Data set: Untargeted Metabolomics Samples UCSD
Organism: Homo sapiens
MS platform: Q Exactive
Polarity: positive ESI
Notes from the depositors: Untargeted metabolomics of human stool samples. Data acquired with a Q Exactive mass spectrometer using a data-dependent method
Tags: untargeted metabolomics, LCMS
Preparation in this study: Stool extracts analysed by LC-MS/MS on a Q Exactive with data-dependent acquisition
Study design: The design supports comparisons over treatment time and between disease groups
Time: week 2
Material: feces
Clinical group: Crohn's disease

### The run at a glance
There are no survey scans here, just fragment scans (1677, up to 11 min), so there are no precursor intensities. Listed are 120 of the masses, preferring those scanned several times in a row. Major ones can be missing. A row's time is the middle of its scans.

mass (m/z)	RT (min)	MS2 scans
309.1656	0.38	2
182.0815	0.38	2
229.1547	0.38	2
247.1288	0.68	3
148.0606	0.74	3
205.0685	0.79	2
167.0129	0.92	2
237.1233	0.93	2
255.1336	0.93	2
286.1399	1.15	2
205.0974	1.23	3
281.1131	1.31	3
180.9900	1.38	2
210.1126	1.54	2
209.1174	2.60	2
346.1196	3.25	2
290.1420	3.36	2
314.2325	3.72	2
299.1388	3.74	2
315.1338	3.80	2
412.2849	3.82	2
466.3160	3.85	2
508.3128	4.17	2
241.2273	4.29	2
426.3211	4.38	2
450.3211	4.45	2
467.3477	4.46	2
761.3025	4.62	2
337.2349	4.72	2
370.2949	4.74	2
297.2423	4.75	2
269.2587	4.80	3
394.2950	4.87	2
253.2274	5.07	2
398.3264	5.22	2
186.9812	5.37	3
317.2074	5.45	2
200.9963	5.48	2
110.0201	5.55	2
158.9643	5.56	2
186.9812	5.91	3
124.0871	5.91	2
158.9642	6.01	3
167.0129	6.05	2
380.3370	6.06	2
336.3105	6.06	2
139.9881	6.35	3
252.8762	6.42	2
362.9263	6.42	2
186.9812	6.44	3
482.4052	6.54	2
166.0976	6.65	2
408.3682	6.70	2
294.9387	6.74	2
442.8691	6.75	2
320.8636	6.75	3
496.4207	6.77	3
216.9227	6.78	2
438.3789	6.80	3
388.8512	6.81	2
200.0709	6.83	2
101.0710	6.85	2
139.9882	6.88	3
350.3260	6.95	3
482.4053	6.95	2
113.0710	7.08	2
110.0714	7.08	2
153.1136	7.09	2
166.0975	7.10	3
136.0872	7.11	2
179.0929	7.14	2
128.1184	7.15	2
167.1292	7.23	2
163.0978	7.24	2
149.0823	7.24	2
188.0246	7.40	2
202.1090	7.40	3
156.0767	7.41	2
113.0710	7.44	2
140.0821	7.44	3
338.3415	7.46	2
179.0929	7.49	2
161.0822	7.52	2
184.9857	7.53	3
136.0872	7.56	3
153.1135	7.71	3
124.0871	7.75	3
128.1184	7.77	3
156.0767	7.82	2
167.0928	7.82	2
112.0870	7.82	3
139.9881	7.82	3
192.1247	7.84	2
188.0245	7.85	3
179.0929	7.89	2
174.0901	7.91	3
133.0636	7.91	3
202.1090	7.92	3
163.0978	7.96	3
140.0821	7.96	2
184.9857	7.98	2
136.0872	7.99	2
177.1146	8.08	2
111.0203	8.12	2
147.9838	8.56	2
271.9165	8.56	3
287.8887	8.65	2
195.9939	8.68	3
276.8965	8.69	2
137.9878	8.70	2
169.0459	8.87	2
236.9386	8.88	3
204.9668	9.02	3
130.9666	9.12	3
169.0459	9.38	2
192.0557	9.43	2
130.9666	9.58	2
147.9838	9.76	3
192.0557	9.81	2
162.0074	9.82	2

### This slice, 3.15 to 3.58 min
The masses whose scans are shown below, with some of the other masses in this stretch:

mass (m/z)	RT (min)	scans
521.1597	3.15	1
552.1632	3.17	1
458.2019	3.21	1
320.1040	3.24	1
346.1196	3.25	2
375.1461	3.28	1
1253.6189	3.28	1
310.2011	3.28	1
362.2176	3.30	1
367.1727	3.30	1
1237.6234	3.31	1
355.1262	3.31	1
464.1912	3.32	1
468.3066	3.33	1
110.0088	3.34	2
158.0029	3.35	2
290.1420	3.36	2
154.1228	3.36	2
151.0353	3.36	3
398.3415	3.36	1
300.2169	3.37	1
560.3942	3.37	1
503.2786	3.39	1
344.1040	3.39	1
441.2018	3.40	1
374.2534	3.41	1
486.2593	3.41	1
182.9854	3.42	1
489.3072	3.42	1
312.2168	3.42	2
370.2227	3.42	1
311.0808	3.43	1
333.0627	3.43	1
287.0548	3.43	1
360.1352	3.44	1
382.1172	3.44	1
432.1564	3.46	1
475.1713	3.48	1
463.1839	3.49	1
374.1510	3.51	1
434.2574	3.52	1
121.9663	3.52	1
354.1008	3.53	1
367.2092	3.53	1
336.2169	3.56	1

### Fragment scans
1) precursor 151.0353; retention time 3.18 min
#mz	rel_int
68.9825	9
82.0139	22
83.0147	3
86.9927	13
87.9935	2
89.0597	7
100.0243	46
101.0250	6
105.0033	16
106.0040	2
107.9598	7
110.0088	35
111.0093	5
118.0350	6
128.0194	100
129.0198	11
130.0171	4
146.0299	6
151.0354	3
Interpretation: Probably not a sample metabolite as such: magnesium adduct ion, MgC5H7N2O2+.

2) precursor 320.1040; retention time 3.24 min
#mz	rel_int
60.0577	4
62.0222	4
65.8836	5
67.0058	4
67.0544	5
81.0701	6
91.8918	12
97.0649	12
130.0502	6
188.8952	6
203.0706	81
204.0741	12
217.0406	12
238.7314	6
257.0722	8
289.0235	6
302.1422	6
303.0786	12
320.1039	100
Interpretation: Neutral losses: NH3 to 303.0786. Low-mass fragments fit 130.0502 C5H8NO3+, 97.0649 C6H9O+, 81.0701 C6H9+, 67.0544 C5H7+. Ranked ion formulas (unconfirmed): C13H19N3NaO3S+ 0.22. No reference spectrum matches.

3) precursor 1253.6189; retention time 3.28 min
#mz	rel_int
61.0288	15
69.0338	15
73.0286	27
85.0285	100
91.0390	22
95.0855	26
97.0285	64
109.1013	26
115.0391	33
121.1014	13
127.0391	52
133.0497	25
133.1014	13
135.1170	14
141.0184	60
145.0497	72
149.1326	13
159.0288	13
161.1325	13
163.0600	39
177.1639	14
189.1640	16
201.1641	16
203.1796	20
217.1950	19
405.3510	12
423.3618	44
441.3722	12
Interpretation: Low-mass fragments fit 163.0600 C6H11O5+, 161.1325 C12H17+, 159.0288 C6H7O5+, 149.1326 C11H17+, 145.0497 C6H9O4+, 141.0184 C6H5O4+, 135.1170 C10H15+, 133.1014 C10H13+, 133.0497 C5H9O4+, 127.0391 C6H7O3+, 121.1014 C9H13+, 115.0391 C5H7O3+, 109.1013 C8H13+, 97.0285 C5H5O2+, 95.0855 C7H11+, 91.0390 C3H7O3+, 85.0285 C4H5O2+, 73.0286 C3H5O2+, 69.0338 C4H5O+, 61.0288 C2H5O2+. Often a marker: 163.0600 (hexose oxonium); isomers are possible. No confident formula. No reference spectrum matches.

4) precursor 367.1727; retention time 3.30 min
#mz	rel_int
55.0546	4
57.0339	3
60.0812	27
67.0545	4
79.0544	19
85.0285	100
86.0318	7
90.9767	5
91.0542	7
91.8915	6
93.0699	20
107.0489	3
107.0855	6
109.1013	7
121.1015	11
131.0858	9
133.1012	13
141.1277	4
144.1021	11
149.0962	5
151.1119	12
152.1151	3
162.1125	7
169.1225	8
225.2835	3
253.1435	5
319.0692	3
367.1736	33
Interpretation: Ion C17H28NaO7+, likely [M+Na]+ of C17H28O7; structure open. Another ion of the same compound would help confirm this.
Peak formulas, by exact mass: 55.0546 = C4H7+ | 67.0545 = C5H7+ | 79.0544 = C6H7+ | 85.0285 = C4H5O2+ | 91.0542 = C7H7+ | 93.0699 = C7H9+ | 107.0855 = C8H11+ | 109.1013 = C8H13+ | 121.1015 = C9H13+ | 131.0858 = C10H11+ | 133.1012 = C10H13+ | 141.1277 = C9H17O+ | 149.0962 = C10H13O+ | 151.1119 = C10H15O+ | 169.1225 = C10H17O2+ | 253.1435 = C14H21O4+ | 367.1736 = C17H28NaO7+ (precursor)

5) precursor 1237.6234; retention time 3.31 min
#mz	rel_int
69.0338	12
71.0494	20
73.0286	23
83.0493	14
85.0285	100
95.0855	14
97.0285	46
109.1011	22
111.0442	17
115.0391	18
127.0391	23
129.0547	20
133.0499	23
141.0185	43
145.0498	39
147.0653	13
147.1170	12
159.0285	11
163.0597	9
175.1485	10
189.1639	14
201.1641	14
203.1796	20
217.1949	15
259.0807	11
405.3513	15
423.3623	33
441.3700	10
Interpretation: [M+H]+ of C59H96O27; a weak lead is CC1OC(OC2C(OC3C(OC4CCC5(C)C(CCC6(C)C5CC=C5C7CC(C)(C)CC(OC8OCC(O)C(O)C8OC8OC(CO)C(O)C(O)C8O)C7(C)CCC56C)C4(C)CO)OC(C(=O)O)C(O)C3O)OC(CO)C(O)C2O)C(O)C(O)C1O or something close to it.
Peak formulas, by exact mass: 69.0338 = C4H5O+ | 71.0494 = C4H7O+ | 73.0286 = C3H5O2+ | 83.0493 = C5H7O+ | 85.0285 = C4H5O2+ | 95.0855 = C7H11+ | 97.0285 = C5H5O2+ | 109.1011 = C8H13+ | 111.0442 = C6H7O2+ | 115.0391 = C5H7O3+ | 127.0391 = C6H7O3+ | 129.0547 = C6H9O3+ | 133.0499 = C5H9O4+ | 141.0185 = C6H5O4+ | 145.0498 = C6H9O4+ | 147.0653 = C6H11O4+ | 147.1170 = C11H15+ | 159.0285 = C6H7O5+ | 163.0597 = C6H11O5+ | 175.1485 = C13H19+ | 189.1639 = C14H21+ | 201.1641 = C15H21+ | 203.1796 = C15H23+ | 217.1949 = C16H25+ | 259.0807 = C11H15O7+ | 405.3513 = C30H45+ | 423.3623 = C30H47O+

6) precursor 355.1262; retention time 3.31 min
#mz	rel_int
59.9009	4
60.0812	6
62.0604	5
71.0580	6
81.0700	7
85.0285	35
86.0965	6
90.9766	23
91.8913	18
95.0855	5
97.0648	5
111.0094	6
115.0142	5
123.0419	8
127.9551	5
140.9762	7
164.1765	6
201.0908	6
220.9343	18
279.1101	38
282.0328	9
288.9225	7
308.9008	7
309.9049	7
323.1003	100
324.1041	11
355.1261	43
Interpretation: Ion C17H20N2NaO5+, likely [M+Na]+ of C17H20N2O5; structure open. Another ion of the same compound would help confirm this.
Peak formulas, by exact mass: 60.0812 = C3H10N+ | 62.0604 = C2H8NO+ | 81.0700 = C6H9+ | 85.0285 = C4H5O2+ | 86.0965 = C5H12N+ | 95.0855 = C7H11+ | 97.0648 = C6H9O+ | 115.0142 = C3H3N2O3+ | 123.0419 = C5H8NaO2+ | 201.0908 = C13H13O2+ | 279.1101 = C15H16N2NaO2+ (loss of C2H4O3) | 323.1003 = C16H16N2NaO4+ (loss of CH4O) | 355.1261 = C17H20N2NaO5+ (precursor)

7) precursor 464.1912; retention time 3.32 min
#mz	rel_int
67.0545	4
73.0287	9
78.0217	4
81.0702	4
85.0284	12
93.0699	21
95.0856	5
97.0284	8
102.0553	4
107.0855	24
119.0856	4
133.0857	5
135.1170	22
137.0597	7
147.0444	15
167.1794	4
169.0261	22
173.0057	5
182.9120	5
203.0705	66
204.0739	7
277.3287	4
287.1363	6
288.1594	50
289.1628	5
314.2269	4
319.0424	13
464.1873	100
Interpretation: Neutral losses: C6H8O6 to 288.1594. Low-mass fragments fit 167.1794 C12H23+, 135.1170 C10H15+, 133.0857 C6H13O3+, 119.0856 C9H11+, 107.0855 C8H11+, 102.0553 C4H8NO2+, 97.0284 C5H5O2+, 95.0856 C7H11+, 93.0699 C7H9+, 85.0284 C4H5O2+, 81.0702 C6H9+, 73.0287 C3H5O2+, 67.0545 C5H7+. No confident formula. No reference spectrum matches.

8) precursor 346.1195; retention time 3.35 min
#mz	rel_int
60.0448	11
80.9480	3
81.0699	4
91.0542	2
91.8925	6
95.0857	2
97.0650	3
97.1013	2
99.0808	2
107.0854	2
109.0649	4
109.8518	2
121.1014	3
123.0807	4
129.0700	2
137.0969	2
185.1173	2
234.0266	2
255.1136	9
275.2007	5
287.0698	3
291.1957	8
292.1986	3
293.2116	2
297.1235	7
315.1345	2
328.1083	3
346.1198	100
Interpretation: Tentatively 3-oxociprofloxacin, O=C1CN(c2cc3c(cc2F)c(=O)c(C(=O)O)cn3C2CC2)CCN1 (C17H16FN3O4, [M+H]+). Likely class: Quinolines and derivatives. This scan alone may not settle the call.
Peak formulas, by exact mass: 60.0448 = C2H6NO+ | 81.0699 = C6H9+ | 91.0542 = C7H7+ | 95.0857 = C7H11+ | 97.0650 = C6H9O+ | 97.1013 = C7H13+ | 99.0808 = C6H11O+ | 107.0854 = C8H11+ | 109.0649 = C7H9O+ | 121.1014 = C9H13+ | 129.0700 = C10H9+ | 287.0698 = C14H10FN3O3+• | 297.1235 = C17H17N2O3+ (loss of FNO) | 346.1198 = C17H17FN3O4+ (precursor)
Candidates for C17H16FN3O4 [M+H]+, with the chance of each: 3-oxociprofloxacin, O=C1CN(c2cc3c(cc2F)c(=O)c(C(=O)O)cn3C2CC2)CCN1 (0.65) | none of these (0.35)

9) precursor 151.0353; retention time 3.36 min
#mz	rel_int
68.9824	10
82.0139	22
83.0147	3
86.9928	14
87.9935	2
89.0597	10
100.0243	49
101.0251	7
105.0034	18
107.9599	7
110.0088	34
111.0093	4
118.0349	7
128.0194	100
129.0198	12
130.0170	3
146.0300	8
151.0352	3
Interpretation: Probably not a sample metabolite as such: magnesium adduct ion, MgC5H7N2O2+.

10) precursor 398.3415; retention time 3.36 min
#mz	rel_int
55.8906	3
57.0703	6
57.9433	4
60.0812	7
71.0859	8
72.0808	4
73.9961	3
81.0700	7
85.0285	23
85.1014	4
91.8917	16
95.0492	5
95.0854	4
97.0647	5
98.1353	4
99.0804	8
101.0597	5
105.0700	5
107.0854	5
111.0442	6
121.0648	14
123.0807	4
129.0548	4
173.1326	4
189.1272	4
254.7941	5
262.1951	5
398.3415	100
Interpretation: Ion formula probably C27H44NO+. Another ion of the same compound would help confirm this.
Peak formulas, by exact mass: 57.0703 = C4H9+ | 60.0812 = C3H10N+ | 71.0859 = C5H11+ | 72.0808 = C4H10N+ | 81.0700 = C6H9+ | 85.1014 = C6H13+ | 95.0492 = C6H7O+ | 95.0854 = C7H11+ | 97.0647 = C6H9O+ | 99.0804 = C6H11O+ | 105.0700 = C8H9+ | 107.0854 = C8H11+ | 121.0648 = C8H9O+ | 123.0807 = C8H11O+ | 173.1326 = C13H17+ | 189.1272 = C13H17O+ | 398.3415 = C27H44NO+ (precursor)

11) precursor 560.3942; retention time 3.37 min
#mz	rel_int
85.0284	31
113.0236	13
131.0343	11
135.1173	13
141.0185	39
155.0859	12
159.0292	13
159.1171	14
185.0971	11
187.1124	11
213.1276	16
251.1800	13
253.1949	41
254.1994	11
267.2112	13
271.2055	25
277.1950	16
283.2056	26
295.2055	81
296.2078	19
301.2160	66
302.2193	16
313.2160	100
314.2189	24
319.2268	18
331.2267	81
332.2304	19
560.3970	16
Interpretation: Ion formula probably C33H54NO6+.
Peak formulas, by exact mass: 85.0284 = C4H5O2+ | 113.0236 = C5H5O3+ | 131.0343 = C5H7O4+ | 135.1173 = C10H15+ | 141.0185 = C6H5O4+ | 155.0859 = C12H11+ | 159.0292 = C6H7O5+ | 159.1171 = C12H15+ | 185.0971 = C13H13O+ | 187.1124 = C13H15O+ | 213.1276 = C15H17O+ | 251.1800 = C19H23+ | 253.1949 = C19H25+ | 267.2112 = C20H27+ | 271.2055 = C19H27O+ | 277.1950 = C21H25+ | 283.2056 = C20H27O+ | 295.2055 = C21H27O+ | 301.2160 = C20H29O2+ | 313.2160 = C21H29O2+ | 319.2268 = C20H31O3+ | 331.2267 = C21H31O3+ | 560.3970 = C33H54NO6+ (precursor)

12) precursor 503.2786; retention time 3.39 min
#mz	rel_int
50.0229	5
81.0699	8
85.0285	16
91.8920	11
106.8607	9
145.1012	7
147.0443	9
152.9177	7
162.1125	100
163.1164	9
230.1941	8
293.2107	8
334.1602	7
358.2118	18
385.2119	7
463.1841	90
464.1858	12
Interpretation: Low-mass fragments fit 162.1125 C7H16NO3+, 145.1012 C11H13+, 85.0285 C4H5O2+, 81.0699 C6H9+. No confident formula. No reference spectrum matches.

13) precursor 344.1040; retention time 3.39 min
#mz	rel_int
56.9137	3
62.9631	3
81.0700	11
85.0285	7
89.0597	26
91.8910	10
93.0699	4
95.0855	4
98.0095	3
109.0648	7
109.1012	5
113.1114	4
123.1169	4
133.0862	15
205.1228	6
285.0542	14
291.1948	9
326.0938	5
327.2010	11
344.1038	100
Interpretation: Neutral losses: H2O to 326.0938. Low-mass fragments fit 133.0862 C6H13O3+, 123.1169 C9H15+, 109.1012 C8H13+, 109.0648 C7H9O+, 95.0855 C7H11+, 93.0699 C7H9+, 89.0597 C4H9O2+, 85.0285 C4H5O2+, 81.0700 C6H9+. Often a marker: 133.0862 (polyethylene glycol unit), 89.0597 (polyethylene glycol unit); isomers are possible. No confident formula. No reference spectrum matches.

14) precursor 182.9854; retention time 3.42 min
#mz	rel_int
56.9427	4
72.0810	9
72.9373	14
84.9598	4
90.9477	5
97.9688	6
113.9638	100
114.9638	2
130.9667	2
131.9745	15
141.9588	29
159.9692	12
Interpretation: Likely inorganic or metal-containing ion.

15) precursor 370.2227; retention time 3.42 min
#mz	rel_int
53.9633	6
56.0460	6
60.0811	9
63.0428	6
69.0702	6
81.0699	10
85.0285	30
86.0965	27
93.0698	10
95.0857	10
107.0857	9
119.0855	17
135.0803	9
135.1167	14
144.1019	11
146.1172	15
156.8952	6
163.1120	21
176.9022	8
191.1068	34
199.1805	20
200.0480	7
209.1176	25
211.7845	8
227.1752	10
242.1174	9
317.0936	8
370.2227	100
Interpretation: acylcarnitine; CAR 12:3;O2; C19H31NO6; [M+H]+.
Peak formulas, by exact mass: 60.0811 = C3H10N+ | 69.0702 = C5H9+ | 81.0699 = C6H9+ | 85.0285 = C4H5O2+ | 86.0965 = C5H12N+ | 93.0698 = C7H9+ | 95.0857 = C7H11+ | 107.0857 = C8H11+ | 119.0855 = C9H11+ | 135.0803 = C9H11O+ | 135.1167 = C10H15+ | 144.1019 = C7H14NO2+ | 146.1172 = C7H16NO2+ | 163.1120 = C11H15O+ | 191.1068 = C12H15O2+ | 209.1176 = C12H17O3+ | 370.2227 = C19H32NO6+ (precursor)

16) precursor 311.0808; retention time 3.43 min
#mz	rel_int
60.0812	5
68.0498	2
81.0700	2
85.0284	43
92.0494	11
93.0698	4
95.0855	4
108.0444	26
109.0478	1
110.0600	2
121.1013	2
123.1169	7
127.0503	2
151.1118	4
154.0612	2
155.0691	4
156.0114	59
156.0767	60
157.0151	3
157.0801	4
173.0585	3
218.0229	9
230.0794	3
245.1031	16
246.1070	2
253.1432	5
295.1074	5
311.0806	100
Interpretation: [M+H]+ of C12H14N4O4S. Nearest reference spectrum Sulfadimethoxine, COc1cc(NS(=O)(=O)c2ccc(N)cc2)nc(OC)n1; the fit is partial, so an isomer is as likely. Alternative with the same formula: Sulfadoxine (COc1ncnc(NS(=O)(=O)c2ccc(N)cc2)c1OC). Belongs to Benzenoids / Benzene and substituted derivatives.
Peak formulas, by exact mass: 92.0494 = C6H6N+ | 108.0444 = C6H6NO+ | 110.0600 = C6H8NO+ | 127.0503 = C5H7N2O2+ | 154.0612 = C6H8N3O2+ | 156.0114 = C6H6NO2S+ | 156.0767 = C6H10N3O2+ | 218.0229 = C6H8N3O4S+ (loss of C6H7N) | 245.1031 = C12H13N4O2+ (loss of H2O2S) | 311.0806 = C12H15N4O4S+ (precursor)

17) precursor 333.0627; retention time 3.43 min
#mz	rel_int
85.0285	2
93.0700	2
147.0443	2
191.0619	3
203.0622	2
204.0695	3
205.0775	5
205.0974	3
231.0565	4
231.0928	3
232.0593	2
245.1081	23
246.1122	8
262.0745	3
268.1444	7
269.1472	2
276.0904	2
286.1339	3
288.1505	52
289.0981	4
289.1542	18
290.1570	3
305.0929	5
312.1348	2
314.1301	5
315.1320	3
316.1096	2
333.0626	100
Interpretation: Elutes with scan 16, and together they fit one molecule, C12H14N4O4S, as [M+H]+ there and [M+Na]+ here. So this ion is probably C12H14N4NaO4S+.

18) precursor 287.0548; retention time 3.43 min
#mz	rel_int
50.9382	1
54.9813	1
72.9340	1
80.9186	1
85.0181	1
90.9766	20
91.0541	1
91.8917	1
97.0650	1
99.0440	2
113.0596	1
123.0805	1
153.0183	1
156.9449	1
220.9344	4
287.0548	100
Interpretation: Likely inorganic or metal-containing ion.

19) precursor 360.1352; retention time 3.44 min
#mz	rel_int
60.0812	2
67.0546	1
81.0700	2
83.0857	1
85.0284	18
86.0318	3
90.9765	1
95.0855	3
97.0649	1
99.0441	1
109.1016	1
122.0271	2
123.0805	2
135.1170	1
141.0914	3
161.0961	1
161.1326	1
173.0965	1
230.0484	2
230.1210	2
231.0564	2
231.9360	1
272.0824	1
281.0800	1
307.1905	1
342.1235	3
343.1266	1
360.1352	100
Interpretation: Ion formula probably C18H19FN3O4+.
Peak formulas, by exact mass: 60.0812 = C3H10N+ | 67.0546 = C5H7+ | 81.0700 = C6H9+ | 83.0857 = C6H11+ | 85.0284 = C4H5O2+ | 95.0855 = C7H11+ | 97.0649 = C6H9O+ | 99.0441 = C5H7O2+ | 109.1016 = C8H13+ | 122.0271 = C6H3FN2+• | 123.0805 = C8H11O+ | 135.1170 = C10H15+ | 141.0914 = C8H13O2+ | 161.0961 = C11H13O+ | 161.1326 = C12H17+ | 230.1210 = C14H15FN2+• | 360.1352 = C18H19FN3O4+ (precursor)
Candidates for C18H18FN3O4 [M+H]+, with the chance of each: O=CN1CCN(c2cc3c(cc2F)c(=O)c(C(=O)O)cn3C2CC2)CC1 (0.11) | none of these (0.89)

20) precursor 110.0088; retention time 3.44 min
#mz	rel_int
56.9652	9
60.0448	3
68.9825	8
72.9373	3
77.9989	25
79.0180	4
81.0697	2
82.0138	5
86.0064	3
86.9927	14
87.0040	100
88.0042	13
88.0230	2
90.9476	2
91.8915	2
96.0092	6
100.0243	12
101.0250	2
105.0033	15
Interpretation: Probably not a sample metabolite as such: magnesium adduct ion, MgC3H4NO2+.

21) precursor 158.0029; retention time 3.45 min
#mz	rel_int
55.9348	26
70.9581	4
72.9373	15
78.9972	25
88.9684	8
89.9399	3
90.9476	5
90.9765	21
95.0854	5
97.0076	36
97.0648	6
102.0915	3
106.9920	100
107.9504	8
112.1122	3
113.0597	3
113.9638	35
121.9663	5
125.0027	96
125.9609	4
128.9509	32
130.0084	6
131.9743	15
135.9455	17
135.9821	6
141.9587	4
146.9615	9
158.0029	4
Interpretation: No confident formula. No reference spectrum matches.

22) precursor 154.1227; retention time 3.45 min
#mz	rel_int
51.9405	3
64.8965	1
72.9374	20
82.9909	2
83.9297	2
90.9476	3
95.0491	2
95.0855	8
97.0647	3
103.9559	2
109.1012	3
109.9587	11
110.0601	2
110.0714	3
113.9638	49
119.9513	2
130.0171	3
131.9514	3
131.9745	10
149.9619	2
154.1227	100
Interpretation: Likely inorganic or metal-containing ion.

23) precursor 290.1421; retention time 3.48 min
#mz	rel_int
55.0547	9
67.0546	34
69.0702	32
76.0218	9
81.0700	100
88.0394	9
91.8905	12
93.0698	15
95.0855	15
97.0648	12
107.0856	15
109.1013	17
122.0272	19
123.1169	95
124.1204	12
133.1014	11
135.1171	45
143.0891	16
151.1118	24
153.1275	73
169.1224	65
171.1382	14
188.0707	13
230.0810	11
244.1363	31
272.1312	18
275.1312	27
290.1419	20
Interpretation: Composition C13H24NO4S+; not identified further. Likely class: Carboxylic acids and derivatives.
Peak formulas, by exact mass: 55.0547 = C4H7+ | 67.0546 = C5H7+ | 69.0702 = C5H9+ | 76.0218 = C2H6NS+ | 81.0700 = C6H9+ | 88.0394 = C3H6NO2+ | 93.0698 = C7H9+ | 95.0855 = C7H11+ | 97.0648 = C6H9O+ | 107.0856 = C8H11+ | 109.1013 = C8H13+ | 122.0272 = C3H8NO2S+ | 123.1169 = C9H15+ | 133.1014 = C10H13+ | 135.1171 = C10H15+ | 143.0891 = C8H15S+ | 151.1118 = C10H15O+ | 153.1275 = C10H17O+ | 169.1224 = C10H17O2+ | 171.1382 = C10H19O2+ | 244.1363 = C12H22NO2S+ (loss of CH2O2) | 272.1312 = C13H22NO3S+ (loss of H2O) | 290.1419 = C13H24NO4S+ (precursor)

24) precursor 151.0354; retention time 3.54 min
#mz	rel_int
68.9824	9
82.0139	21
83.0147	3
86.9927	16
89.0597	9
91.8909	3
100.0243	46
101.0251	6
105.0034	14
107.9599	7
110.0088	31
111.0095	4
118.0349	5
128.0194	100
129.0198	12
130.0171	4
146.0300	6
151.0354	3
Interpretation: Probably not a sample metabolite as such: magnesium adduct ion, MgC5H7N2O2+.

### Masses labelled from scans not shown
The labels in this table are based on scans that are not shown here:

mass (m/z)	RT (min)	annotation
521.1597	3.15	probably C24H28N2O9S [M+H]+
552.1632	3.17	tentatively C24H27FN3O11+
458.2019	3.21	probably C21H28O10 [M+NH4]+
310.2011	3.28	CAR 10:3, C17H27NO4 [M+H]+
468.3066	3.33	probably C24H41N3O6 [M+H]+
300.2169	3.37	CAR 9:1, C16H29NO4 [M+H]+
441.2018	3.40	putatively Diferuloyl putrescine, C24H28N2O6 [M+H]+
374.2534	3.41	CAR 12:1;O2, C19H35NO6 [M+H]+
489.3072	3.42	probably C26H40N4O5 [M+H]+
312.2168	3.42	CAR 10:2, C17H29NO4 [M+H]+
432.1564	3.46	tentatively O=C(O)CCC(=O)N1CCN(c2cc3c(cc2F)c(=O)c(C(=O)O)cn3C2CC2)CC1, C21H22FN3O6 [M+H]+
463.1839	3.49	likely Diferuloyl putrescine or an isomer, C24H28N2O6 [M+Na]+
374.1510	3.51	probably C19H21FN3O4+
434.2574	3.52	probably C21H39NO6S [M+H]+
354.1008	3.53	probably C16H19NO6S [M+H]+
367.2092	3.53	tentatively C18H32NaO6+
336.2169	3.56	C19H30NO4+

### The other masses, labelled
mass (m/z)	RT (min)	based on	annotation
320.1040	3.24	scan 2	not assigned
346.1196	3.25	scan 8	tentatively 3-oxociprofloxacin, C17H16FN3O4 [M+H]+
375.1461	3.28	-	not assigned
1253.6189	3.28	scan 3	not assigned
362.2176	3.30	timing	probably [M+NH4]+ of the molecule that gives 367.1727 (C17H28O7)
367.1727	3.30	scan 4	probably C17H28O7 [M+Na]+
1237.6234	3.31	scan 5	tentatively CC1OC(OC2C(OC3C(OC4CCC5(C)C(CCC6(C)C5CC=C5C7CC(C)(C)CC(OC8OCC(O)C(O)C8OC8OC(CO)C(O)C(O)C8O)C7(C)CCC56C)C4(C)CO)OC(C(=O)O)C(O)C3O)OC(CO)C(O)C2O)C(O)C(O)C1O or an isomer, C59H96O27 [M+H]+
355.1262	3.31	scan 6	probably C17H20N2O5 [M+Na]+
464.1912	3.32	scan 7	not assigned
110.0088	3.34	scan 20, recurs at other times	probably a magnesium adduct ion (perhaps background, or a peak's tail)
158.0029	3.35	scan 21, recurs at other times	not assigned (perhaps background, or a peak's tail)
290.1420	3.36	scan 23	C13H24NO4S+
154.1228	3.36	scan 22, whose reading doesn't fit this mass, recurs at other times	not assigned (perhaps background, or a peak's tail)
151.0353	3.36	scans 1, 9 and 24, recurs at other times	probably a magnesium adduct ion (perhaps background, or a peak's tail)
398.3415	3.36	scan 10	tentatively C27H44NO+
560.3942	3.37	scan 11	tentatively C33H54NO6+
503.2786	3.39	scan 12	not assigned
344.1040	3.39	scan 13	not assigned
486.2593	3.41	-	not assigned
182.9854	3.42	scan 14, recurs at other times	probably an inorganic or metal-containing ion (perhaps background, or a peak's tail)
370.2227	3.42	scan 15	CAR 12:3;O2, C19H31NO6 [M+H]+
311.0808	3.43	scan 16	tentatively Sulfadimethoxine or an isomer, C12H14N4O4S [M+H]+, often an added standard
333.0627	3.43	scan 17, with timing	probably [M+Na]+ of the molecule that gives 311.0808 (tentatively Sulfadimethoxine or an isomer), often an added standard
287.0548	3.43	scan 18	probably an inorganic or metal-containing ion
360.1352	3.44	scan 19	tentatively C18H19FN3O4+
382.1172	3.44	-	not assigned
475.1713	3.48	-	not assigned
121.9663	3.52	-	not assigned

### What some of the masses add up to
- At 3.30 min, 2 masses probably come from one molecule, C17H28O7: 367.1727 [M+Na]+ and 362.2176 [M+NH4]+.
- At 3.43 min, 2 masses probably come from one molecule, tentatively Sulfadimethoxine or an isomer (C12H14N4O4S), often an added standard: 311.0808 [M+H]+ and 333.0627 [M+Na]+.